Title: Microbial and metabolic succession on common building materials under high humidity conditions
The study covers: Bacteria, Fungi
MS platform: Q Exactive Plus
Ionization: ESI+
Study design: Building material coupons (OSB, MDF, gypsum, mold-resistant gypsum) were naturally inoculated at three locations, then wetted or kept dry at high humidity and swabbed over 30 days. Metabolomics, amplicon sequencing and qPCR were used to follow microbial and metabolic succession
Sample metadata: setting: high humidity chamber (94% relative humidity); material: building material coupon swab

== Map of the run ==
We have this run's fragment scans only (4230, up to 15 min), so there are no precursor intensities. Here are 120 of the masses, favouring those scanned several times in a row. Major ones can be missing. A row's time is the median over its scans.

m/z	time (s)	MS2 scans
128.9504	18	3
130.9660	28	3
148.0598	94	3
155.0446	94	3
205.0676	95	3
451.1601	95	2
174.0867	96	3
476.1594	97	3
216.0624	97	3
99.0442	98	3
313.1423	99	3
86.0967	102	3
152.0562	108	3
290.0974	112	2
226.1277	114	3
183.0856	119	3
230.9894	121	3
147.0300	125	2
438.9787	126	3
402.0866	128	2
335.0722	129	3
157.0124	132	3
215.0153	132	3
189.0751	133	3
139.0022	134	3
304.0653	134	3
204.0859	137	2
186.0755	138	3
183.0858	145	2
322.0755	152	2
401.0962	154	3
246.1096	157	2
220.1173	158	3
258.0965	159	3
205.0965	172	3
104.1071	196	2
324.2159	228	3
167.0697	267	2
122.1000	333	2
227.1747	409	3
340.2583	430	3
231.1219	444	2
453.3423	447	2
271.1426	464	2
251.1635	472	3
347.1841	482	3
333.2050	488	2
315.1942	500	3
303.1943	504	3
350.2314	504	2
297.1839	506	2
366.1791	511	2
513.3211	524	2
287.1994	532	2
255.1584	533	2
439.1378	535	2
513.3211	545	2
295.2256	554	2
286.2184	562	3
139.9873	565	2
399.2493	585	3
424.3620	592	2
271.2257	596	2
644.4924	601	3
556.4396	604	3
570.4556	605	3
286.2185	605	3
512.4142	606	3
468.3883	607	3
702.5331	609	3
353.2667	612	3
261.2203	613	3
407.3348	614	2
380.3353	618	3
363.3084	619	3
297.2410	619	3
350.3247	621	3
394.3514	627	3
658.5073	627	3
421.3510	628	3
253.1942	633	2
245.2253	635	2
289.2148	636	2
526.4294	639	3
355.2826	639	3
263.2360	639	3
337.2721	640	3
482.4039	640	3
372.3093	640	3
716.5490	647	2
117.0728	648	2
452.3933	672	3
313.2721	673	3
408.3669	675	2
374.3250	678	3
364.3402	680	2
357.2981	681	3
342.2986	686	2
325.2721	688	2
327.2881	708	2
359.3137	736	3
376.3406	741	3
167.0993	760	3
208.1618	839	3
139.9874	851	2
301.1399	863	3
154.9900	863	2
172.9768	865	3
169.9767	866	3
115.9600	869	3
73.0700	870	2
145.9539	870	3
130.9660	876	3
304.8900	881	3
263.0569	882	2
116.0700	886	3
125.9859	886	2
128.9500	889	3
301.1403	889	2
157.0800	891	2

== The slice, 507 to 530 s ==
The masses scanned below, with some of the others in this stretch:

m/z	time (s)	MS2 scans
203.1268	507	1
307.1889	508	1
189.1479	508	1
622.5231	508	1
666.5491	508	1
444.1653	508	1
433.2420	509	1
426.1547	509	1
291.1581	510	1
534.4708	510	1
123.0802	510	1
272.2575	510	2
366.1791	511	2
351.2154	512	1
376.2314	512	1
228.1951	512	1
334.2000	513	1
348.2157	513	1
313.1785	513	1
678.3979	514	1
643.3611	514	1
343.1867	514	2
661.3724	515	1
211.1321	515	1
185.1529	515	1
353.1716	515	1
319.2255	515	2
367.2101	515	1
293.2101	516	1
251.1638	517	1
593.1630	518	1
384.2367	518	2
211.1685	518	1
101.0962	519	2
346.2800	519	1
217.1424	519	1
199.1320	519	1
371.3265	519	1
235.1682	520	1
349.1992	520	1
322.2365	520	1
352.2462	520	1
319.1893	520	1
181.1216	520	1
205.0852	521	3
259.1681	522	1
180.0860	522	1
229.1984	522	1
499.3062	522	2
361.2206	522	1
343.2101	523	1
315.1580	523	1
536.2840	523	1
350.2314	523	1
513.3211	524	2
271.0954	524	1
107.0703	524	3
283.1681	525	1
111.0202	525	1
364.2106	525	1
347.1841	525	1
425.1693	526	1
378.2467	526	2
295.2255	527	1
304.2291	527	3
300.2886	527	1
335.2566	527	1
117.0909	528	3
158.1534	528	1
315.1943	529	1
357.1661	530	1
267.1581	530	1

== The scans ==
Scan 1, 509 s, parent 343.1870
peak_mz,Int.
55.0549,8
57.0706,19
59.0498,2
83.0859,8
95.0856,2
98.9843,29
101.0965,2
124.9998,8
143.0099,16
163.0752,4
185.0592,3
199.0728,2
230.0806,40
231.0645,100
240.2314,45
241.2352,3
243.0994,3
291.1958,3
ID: Tentative composition C14H32O7P+.

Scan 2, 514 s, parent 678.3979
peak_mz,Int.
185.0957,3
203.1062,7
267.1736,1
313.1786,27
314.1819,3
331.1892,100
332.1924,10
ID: [2M+NH4]+ of C20H26O4; a weak lead is 15-Hydroxy-7-oxodehydroabietic acid, CC(C)(O)c1ccc2c(c1)C(=O)CC1C(C)(C(=O)O)CCCC21C or something close to it. This ion alone may not settle the call.
Peak assignments: 203.1062 = C13H15O2+ | 313.1786 = C20H25O3+ | 331.1892 = C20H27O4+

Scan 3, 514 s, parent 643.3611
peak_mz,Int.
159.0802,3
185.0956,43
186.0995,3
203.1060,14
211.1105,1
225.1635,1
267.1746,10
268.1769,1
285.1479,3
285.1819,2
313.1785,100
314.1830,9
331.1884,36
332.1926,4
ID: Tentative composition C40H51O7+. This ion alone may not settle the call.
Peak assignments: 185.0956 = C13H13O+ | 203.1060 = C13H15O2+ | 267.1746 = C19H23O+ | 313.1785 = C20H25O3+

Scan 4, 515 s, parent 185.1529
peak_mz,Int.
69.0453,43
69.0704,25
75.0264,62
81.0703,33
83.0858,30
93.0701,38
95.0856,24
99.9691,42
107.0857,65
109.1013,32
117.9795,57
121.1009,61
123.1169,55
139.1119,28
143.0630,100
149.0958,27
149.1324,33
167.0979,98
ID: Likely formula C11H20O2 ([M+H]+, ion C11H21O2+).

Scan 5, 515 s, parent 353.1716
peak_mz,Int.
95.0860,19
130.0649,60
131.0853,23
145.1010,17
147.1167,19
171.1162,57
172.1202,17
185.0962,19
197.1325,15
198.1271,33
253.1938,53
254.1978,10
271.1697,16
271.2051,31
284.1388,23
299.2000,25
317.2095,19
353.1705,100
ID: Tentative composition C20H26NaO4+. A better scan would help confirm this.
Peak assignments: 95.0860 = C7H11+ | 131.0853 = C10H11+ | 145.1010 = C11H13+ | 147.1167 = C11H15+ | 171.1162 = C13H15+ | 185.0962 = C13H13O+ | 197.1325 = C15H17+ | 271.1697 = C18H23O2+ (C2H3NaO2 lost) | 284.1388 = C16H21NaO3+• | 353.1705 = precursor

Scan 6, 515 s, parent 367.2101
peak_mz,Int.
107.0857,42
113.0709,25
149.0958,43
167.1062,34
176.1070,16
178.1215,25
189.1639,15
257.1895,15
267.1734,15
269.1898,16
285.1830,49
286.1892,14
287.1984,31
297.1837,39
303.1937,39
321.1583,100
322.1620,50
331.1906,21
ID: Tentative composition C20H31O6+.

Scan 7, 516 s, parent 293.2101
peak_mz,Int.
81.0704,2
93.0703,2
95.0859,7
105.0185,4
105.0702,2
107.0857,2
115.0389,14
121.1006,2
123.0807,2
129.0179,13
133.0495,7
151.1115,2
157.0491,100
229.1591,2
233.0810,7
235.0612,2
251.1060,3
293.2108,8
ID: Tentative composition C18H29O3+. A better scan would help confirm this. Much of the strong signal is not assigned to this ion.

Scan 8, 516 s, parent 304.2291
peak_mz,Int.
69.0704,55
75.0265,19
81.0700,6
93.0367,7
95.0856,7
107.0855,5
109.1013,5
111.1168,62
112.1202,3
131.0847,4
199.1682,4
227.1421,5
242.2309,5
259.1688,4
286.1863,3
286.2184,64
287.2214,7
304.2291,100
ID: Precursor loses H2O to 286.2184. Ranked ion formulas (unconfirmed): C16H34NO2S+, score 0.62. If right, neutral C16H33NO2S, [M+H]+. Assuming C16H34NO2S+: peaks explained: 286.2184 C16H32NOS+, 199.1682 C12H23O2+, 131.0847 C10H11+, 111.1168 C8H15+, 109.1013 C8H13+, 107.0855 C8H11+, 95.0856 C7H11+, 93.0367 C3H9OS+, 81.0700 C6H9+, 75.0265 C3H7S+, 69.0704 C5H9+.

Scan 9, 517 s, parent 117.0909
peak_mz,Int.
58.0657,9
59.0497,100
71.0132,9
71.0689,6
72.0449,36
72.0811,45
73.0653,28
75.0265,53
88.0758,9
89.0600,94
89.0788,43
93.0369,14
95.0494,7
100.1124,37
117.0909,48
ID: Tentative composition C6H13O2+. May be an in-source fragment.

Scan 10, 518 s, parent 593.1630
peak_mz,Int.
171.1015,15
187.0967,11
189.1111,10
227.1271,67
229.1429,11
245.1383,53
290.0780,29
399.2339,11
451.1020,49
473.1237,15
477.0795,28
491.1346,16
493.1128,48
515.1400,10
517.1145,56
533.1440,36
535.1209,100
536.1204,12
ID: Likely formula C31H28O12 ([M+H]+, ion C31H29O12+). Likely class: Naphthopyrans.
Peak assignments: 171.1015 = C9H15O3+ | 187.0967 = C9H15O4+ | 189.1111 = C9H17O4+ | 227.1271 = C12H19O4+ | 290.0780 = C15H14O6+• | 451.1020 = C24H19O9+ | 473.1237 = C27H21O8+ | 477.0795 = C25H17O10+ | 491.1346 = C27H23O9+ | 493.1128 = C26H21O10+ | 517.1145 = C28H21O10+ (C3H8O2 lost) | 533.1440 = C29H25O10+ (C2H4O2 lost) | 535.1209 = C28H23O11+ (C3H6O lost)
Candidates for C31H28O12 [M+H]+, with the chance of each: aurasperone C, COc1cc(OC)c2c(O)c3c(c(-c4c(O)cc5cc6c(c(O)c5c4OC)C(=O)CC(C)(O)O6)c2c1)OC(C)(O)CC3=O 0.39 | CCOCOc1cc2c(c(OC)c1C=C1CCc3cc4cc(C(=O)OC)oc(=O)c4c(OC)c3O1)C(=O)C=C(OC)C2=O 0.07 | none of these 0.54

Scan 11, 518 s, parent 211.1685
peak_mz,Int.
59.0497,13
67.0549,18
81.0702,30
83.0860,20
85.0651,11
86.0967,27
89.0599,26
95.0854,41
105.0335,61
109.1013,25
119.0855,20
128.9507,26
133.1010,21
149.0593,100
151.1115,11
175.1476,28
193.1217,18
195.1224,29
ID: Precursor loses 2 H2O to 175.1476. Fragments with one fitting formula: 151.1115 C10H15O+, 109.1013 C8H13+, 95.0854 C7H11+, 89.0599 C4H9O2+, 85.0651 C5H9O+, 83.0860 C6H11+, 81.0702 C6H9+, 59.0497 C3H7O+.

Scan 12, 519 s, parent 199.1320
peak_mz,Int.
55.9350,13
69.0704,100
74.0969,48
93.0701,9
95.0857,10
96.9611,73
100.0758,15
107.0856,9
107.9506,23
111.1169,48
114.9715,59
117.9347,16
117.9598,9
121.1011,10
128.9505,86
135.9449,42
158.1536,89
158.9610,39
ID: Composition C11H19O3+; not identified further. Much of the strong signal is not assigned to this ion.

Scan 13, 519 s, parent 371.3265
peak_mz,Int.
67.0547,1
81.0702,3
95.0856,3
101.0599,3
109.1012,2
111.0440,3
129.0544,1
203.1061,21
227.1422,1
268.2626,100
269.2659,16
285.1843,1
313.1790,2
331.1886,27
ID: Tentative composition C21H43N2O3+. A better scan would help confirm this.
Peak assignments: 268.2626 = C17H34NO+

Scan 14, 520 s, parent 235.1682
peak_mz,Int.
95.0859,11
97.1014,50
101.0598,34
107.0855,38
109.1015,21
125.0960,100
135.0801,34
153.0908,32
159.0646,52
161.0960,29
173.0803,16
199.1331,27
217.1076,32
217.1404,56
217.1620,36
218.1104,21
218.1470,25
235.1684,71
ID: Likely formula C15H22O2 ([M+H]+, ion C15H23O2+).
Peak assignments: 95.0859 = C7H11+ | 97.1014 = C7H13+ | 101.0598 = C5H9O2+ | 107.0855 = C8H11+ | 109.1015 = C8H13+ | 125.0960 = C8H13O+ | 135.0801 = C9H11O+ | 153.0908 = C9H13O2+ (C6H10 lost) | 161.0960 = C11H13O+ (C4H10O lost) | 235.1684 = precursor

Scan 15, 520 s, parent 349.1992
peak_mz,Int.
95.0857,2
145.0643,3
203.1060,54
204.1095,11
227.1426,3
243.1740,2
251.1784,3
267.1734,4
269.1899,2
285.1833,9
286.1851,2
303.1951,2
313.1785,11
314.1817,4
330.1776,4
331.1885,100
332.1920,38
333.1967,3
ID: Tentative composition C20H29O5+.

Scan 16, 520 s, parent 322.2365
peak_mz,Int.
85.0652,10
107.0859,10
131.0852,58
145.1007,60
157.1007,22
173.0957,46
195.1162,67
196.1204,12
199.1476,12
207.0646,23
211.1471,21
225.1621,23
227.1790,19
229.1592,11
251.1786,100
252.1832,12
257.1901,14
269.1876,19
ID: Likely formula C19H28O3 ([M+NH4]+, ion C19H32NO3+).
Peak assignments: 85.0652 = C5H9O+ | 107.0859 = C8H11+ | 131.0852 = C10H11+ | 145.1007 = C11H13+ | 157.1007 = C12H13+ | 173.0957 = C12H13O+ | 211.1471 = C16H19+ | 227.1790 = C17H23+ | 229.1592 = C16H21O+ | 251.1786 = C19H23+ | 257.1901 = C18H25O+
Candidates for C19H28O3 [M+NH4]+, with the chance of each: 7a hydroxy dhea, CC12CCC3C(C(O)C=C4CC(O)CCC43C)C1CCC2=O 0.35 | CC12CCC3C(CC=C4C(O)CCCC43CO)C1CCC2=O 0.06 | CC12CCC3C(CC(O)C4=CCCCC43CO)C1CCC2=O 0.05 | CC12CC(O)C3C(CC=C4CC(O)CCC43C)C1CCC2=O 0.04 | none of these 0.50

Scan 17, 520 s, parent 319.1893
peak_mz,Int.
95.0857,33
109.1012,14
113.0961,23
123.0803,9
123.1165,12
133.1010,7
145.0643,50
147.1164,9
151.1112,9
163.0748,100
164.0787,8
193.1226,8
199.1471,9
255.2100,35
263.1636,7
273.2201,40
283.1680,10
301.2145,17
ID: Likely formula C19H26O4 ([M+H]+, ion C19H27O4+).
Peak assignments: 95.0857 = C7H11+ | 109.1012 = C8H13+ | 113.0961 = C7H13O+ | 123.0803 = C8H11O+ | 123.1165 = C9H15+ | 133.1010 = C10H13+ | 145.0643 = C10H9O+ | 147.1164 = C11H15+ | 151.1112 = C10H15O+ | 163.0748 = C10H11O2+ | 193.1226 = C12H17O2+ | 199.1471 = C15H19+ | 263.1636 = C16H23O3+ (C3H4O lost) | 283.1680 = C19H23O2+ (2 H2O lost)

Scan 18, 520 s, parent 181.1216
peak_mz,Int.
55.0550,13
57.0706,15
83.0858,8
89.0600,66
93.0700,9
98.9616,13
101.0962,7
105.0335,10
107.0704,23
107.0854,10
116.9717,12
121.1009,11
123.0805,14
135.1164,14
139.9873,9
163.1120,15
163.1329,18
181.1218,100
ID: Likely formula C11H16O2 ([M+H]+, ion C11H17O2+).
Peak assignments: 55.0550 = C4H7+ | 57.0706 = C4H9+ | 83.0858 = C6H11+ (C5H6O2 lost) | 93.0700 = C7H9+ (C4H8O2 lost) | 101.0962 = C6H13O+ (C5H4O lost) | 107.0854 = C8H11+ (C3H6O2 lost) | 121.1009 = C9H13+ (C2H4O2 lost) | 123.0805 = C8H11O+ (C3H6O lost) | 135.1164 = C10H15+ (CH2O2 lost) | 163.1120 = C11H15O+ (H2O lost) | 181.1218 = precursor
Candidates for C11H16O2 [M+H]+, with the chance of each: Dihydroactinidiolide, CC1(C)CCCC2(C)OC(=O)C=C12 0.06 | CC1=C(C)C2(C)CC(=O)OC2(C)C1 0.05 | none of these 0.89

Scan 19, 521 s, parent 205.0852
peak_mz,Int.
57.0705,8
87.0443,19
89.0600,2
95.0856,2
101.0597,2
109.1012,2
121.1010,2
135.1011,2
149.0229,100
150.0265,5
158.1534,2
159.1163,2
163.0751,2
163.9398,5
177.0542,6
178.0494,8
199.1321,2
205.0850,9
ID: Tentatively Monobutyl phthalate, CCCCOC(=O)c1ccccc1C(=O)O (C12H14O4, [M+H-H2O]+).
Peak assignments: 57.0705 = C4H9+ | 87.0443 = C4H7O2+ | 149.0229 = C8H5O3+ (C4H8 lost) | 177.0542 = C10H9O3+ (C2H4 lost) | 205.0850 = precursor
Candidates for C12H14O4 [M+H-H2O]+, with the chance of each: Monobutyl phthalate, CCCCOC(=O)c1ccccc1C(=O)O 0.64 | none of these 0.36

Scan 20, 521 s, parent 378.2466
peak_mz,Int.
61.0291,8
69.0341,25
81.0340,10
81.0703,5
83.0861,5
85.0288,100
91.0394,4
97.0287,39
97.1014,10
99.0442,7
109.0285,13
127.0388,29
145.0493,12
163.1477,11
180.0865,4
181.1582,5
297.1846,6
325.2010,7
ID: Likely formula C18H32O7 ([M+NH4]+, ion C18H36NO7+).
Peak assignments: 61.0291 = C2H5O2+ | 69.0341 = C4H5O+ | 81.0340 = C5H5O+ | 81.0703 = C6H9+ | 83.0861 = C6H11+ | 85.0288 = C4H5O2+ | 91.0394 = C3H7O3+ | 97.0287 = C5H5O2+ | 97.1014 = C7H13+ | 99.0442 = C5H7O2+ | 109.0285 = C6H5O2+ | 127.0388 = C6H7O3+ | 145.0493 = C6H9O4+ | 163.1477 = C12H19+ | 180.0865 = C6H14NO5+ | 181.1582 = C12H21O+ | 325.2010 = C18H29O5+ (2 H2O + NH3 lost)

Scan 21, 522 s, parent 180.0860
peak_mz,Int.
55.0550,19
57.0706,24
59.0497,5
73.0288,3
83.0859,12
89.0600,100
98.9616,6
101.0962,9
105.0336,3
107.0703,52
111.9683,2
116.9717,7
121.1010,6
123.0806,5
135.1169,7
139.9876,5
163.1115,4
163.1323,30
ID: Likely formula C6H10O5 ([M+NH4]+, ion C6H14NO5+).
Peak assignments: 55.0550 = C4H7+ | 57.0706 = C4H9+ | 59.0497 = C3H7O+ | 89.0600 = C4H9O2+ (C2H5NO3 lost) | 107.0703 = C4H11O3+ (C2H3NO2 lost)

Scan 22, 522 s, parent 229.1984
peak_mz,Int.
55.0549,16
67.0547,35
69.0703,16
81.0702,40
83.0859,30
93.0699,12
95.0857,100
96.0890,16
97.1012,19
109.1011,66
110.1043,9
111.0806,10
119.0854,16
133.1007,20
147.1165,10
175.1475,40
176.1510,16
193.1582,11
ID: Composition C13H26NO2+; not identified further. What was isolated is the M+1 isotope of that ion.

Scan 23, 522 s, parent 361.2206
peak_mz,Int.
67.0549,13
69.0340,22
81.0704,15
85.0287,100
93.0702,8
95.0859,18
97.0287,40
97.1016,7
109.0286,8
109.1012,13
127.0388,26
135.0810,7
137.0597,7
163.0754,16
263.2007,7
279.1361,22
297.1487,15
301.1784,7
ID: Appears at about the same time as scan 20, and the two masses fit one molecule, C18H32O7, as [M+NH4]+ there and [M+H]+ here. The ion is then C18H33O7+.
Peak assignments: 67.0549 = C5H7+ | 69.0340 = C4H5O+ | 81.0704 = C6H9+ | 85.0287 = C4H5O2+ | 93.0702 = C7H9+ | 95.0859 = C7H11+ | 97.0287 = C5H5O2+ | 97.1016 = C7H13+ | 109.0286 = C6H5O2+ | 109.1012 = C8H13+ | 127.0388 = C6H7O3+ | 135.0810 = C9H11O+ | 137.0597 = C8H9O2+ | 163.0754 = C10H11O2+ | 263.2007 = C17H27O2+

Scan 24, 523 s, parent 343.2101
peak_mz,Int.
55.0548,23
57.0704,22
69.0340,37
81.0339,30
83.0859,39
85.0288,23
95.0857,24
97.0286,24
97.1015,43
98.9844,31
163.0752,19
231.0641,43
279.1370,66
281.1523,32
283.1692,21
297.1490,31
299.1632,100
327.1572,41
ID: Tentative composition C18H31O6+. This ion alone may not settle the call.
Peak assignments: 55.0548 = C4H7+ | 57.0704 = C4H9+ | 69.0340 = C4H5O+ | 81.0339 = C5H5O+ | 83.0859 = C6H11+ | 85.0288 = C4H5O2+ | 95.0857 = C7H11+ | 97.0286 = C5H5O2+ | 97.1015 = C7H13+ | 163.0752 = C10H11O2+

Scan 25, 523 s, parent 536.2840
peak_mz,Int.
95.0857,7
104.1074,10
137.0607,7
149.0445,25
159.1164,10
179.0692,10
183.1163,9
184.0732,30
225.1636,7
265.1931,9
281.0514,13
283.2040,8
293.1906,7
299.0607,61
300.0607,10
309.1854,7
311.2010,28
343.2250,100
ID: Fragments with one fitting formula: 159.1164 C12H15+, 149.0445 C5H9O5+, 104.1074 C5H14NO+, 95.0857 C7H11+.

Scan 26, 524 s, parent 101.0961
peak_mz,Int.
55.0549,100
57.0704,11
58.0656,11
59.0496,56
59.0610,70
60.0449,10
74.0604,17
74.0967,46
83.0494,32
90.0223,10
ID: Likely formula C6H12O ([M+H]+, ion C6H13O+).

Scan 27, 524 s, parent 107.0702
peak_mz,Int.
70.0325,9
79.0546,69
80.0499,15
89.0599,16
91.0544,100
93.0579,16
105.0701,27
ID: Composition C4H11O3+; not identified further. A better scan would help confirm this. Much of the strong signal is not assigned to this ion.

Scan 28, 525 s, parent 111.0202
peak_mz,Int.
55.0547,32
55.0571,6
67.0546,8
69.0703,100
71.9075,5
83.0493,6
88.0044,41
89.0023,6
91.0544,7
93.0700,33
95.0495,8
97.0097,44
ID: Composition C4H8KO+; not identified further. This ion alone may not settle the call. Much of the strong signal is not assigned to this ion.

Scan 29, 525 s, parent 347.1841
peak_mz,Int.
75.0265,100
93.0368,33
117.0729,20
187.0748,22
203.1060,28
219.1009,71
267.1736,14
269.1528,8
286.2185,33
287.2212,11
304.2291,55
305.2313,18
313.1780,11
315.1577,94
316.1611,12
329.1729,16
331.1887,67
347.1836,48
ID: Tentative composition C20H27O5+.

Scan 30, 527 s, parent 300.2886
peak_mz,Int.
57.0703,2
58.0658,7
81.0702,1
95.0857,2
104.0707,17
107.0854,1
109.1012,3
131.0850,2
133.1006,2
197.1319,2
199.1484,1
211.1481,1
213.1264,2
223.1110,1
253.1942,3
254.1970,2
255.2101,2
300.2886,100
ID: Composition C18H38NO2+; not identified further. Likely class: Carboxylic acids and derivatives.
Peak assignments: 57.0703 = C4H9+ | 58.0658 = C3H8N+ | 81.0702 = C6H9+ | 95.0857 = C7H11+ | 104.0707 = C4H10NO2+ | 107.0854 = C8H11+ | 109.1012 = C8H13+ | 133.1006 = C10H13+ | 300.2886 = precursor

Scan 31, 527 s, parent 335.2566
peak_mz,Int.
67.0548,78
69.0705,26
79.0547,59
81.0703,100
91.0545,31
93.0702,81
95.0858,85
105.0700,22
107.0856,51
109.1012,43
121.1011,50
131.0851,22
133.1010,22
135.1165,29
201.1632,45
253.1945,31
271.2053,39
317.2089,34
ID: Composition C21H35O3+; not identified further. May be an in-source fragment.
Peak assignments: 67.0548 = C5H7+ | 69.0705 = C5H9+ | 79.0547 = C6H7+ | 81.0703 = C6H9+ | 91.0545 = C7H7+ | 93.0702 = C7H9+ | 95.0858 = C7H11+ | 105.0700 = C8H9+ | 107.0856 = C8H11+ | 109.1012 = C8H13+ | 121.1011 = C9H13+ | 131.0851 = C10H11+ | 133.1010 = C10H13+ | 135.1165 = C10H15+ | 201.1632 = C15H21+ | 253.1945 = C19H25+ | 271.2053 = C19H27O+

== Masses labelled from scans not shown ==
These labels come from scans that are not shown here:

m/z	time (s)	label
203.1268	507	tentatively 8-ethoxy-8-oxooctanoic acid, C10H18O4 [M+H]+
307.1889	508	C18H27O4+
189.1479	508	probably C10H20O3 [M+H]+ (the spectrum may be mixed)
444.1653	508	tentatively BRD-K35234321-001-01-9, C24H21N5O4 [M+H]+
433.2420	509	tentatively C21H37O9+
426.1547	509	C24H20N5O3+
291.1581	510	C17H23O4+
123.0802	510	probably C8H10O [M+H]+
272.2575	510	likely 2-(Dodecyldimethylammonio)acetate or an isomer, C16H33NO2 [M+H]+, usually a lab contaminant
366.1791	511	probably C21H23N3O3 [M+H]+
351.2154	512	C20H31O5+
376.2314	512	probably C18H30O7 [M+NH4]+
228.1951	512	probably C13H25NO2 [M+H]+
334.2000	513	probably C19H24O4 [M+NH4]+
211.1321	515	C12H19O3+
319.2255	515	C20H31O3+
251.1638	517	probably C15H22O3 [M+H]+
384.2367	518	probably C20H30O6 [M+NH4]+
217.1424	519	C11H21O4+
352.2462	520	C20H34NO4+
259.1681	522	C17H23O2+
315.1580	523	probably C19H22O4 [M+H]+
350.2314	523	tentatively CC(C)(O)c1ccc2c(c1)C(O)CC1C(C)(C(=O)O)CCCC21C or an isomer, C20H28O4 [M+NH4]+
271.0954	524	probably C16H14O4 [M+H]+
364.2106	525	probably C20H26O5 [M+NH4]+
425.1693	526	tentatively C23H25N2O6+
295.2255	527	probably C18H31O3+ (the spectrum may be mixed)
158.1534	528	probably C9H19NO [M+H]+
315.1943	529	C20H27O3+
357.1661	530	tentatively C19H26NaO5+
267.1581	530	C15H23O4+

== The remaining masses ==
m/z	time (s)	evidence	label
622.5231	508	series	probably a PEG-type polymer or detergent, one of a series with steps of C2H4O
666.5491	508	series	probably a PEG-type polymer or detergent, one of a series with steps of C2H4O
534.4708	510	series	probably a PEG-type polymer or detergent, one of a series with steps of C2H4O
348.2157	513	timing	probably [M+NH4]+ of the molecule that gives 678.3979 (tentatively 15-Hydroxy-7-oxodehydroabietic acid or an isomer)
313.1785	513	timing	probably [M+H-H2O]+ of the molecule that gives 678.3979 (tentatively 15-Hydroxy-7-oxodehydroabietic acid or an isomer)
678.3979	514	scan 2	tentatively 15-Hydroxy-7-oxodehydroabietic acid or an isomer, C20H26O4 [2M+NH4]+
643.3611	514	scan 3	tentatively C40H51O7+
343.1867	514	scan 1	tentatively C14H32O7P+
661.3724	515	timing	probably [2M+H]+ of the molecule that gives 678.3979 (tentatively 15-Hydroxy-7-oxodehydroabietic acid or an isomer)
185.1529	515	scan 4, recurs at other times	probably C11H20O2 [M+H]+ (perhaps background, or a peak's tail)
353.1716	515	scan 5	tentatively C20H26NaO4+
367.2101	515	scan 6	tentatively C20H31O6+
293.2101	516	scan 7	tentatively C18H29O3+ (the spectrum may be mixed)
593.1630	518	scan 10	probably C31H28O12 [M+H]+
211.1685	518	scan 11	unlabelled
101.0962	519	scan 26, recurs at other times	probably C6H12O [M+H]+ (perhaps background, or a peak's tail)
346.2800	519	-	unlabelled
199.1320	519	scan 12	probably C11H19O3+ (the spectrum may be mixed)
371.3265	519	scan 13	tentatively C21H43N2O3+
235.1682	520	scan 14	probably C15H22O2 [M+H]+
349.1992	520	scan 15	tentatively C20H29O5+
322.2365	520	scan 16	probably C19H28O3 [M+NH4]+
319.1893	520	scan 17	probably C19H26O4 [M+H]+
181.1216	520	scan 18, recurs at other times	probably C11H16O2 [M+H]+ (perhaps background, or a peak's tail)
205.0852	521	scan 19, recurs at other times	tentatively Monobutyl phthalate, C12H14O4 [M+H-H2O]+, usually a lab contaminant (perhaps background, or a peak's tail)
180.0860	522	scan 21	probably C6H10O5 [M+NH4]+
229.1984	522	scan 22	perhaps an isotope peak of C13H26NO2+
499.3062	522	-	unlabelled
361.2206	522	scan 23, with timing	probably [M+H]+ of the molecule that gives 378.2467 (C18H32O7)
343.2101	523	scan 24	tentatively C18H31O6+
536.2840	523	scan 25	unlabelled
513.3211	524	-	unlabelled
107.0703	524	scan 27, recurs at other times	probably C4H11O3+ (the spectrum may be mixed) (perhaps background, or a peak's tail)
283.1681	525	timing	probably [M+H-2H2O]+ of the molecule that gives 319.1893 (C19H26O4)
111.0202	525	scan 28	probably C4H8KO+ (the spectrum may be mixed)
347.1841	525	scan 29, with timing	probably [M+H]+ of the molecule that gives 364.2106 (C20H26O5)
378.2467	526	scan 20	probably C18H32O7 [M+NH4]+
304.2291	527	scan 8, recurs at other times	unlabelled (perhaps background, or a peak's tail)
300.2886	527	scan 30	C18H38NO2+
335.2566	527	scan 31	C21H35O3+
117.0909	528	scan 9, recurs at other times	tentatively C6H13O2+ (perhaps background, or a peak's tail)

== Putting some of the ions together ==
- At 514 s, 4 masses probably come from one molecule, tentatively 15-Hydroxy-7-oxodehydroabietic acid or an isomer (C20H26O4): 678.3979 [2M+NH4]+, 348.2157 [M+NH4]+, 313.1785 [M+H-H2O]+ and 661.3724 [2M+H]+.
- At 520 s, 2 masses probably come from one molecule, C19H26O4: 319.1893 [M+H]+ and 283.1681 [M+H-2H2O]+.
- At 525 s, 2 masses probably come from one molecule, C20H26O5: 364.2106 [M+NH4]+ and 347.1841 [M+H]+.
- At 526 s, 2 masses probably come from one molecule, C18H32O7: 378.2467 [M+NH4]+ and 361.2206 [M+H]+.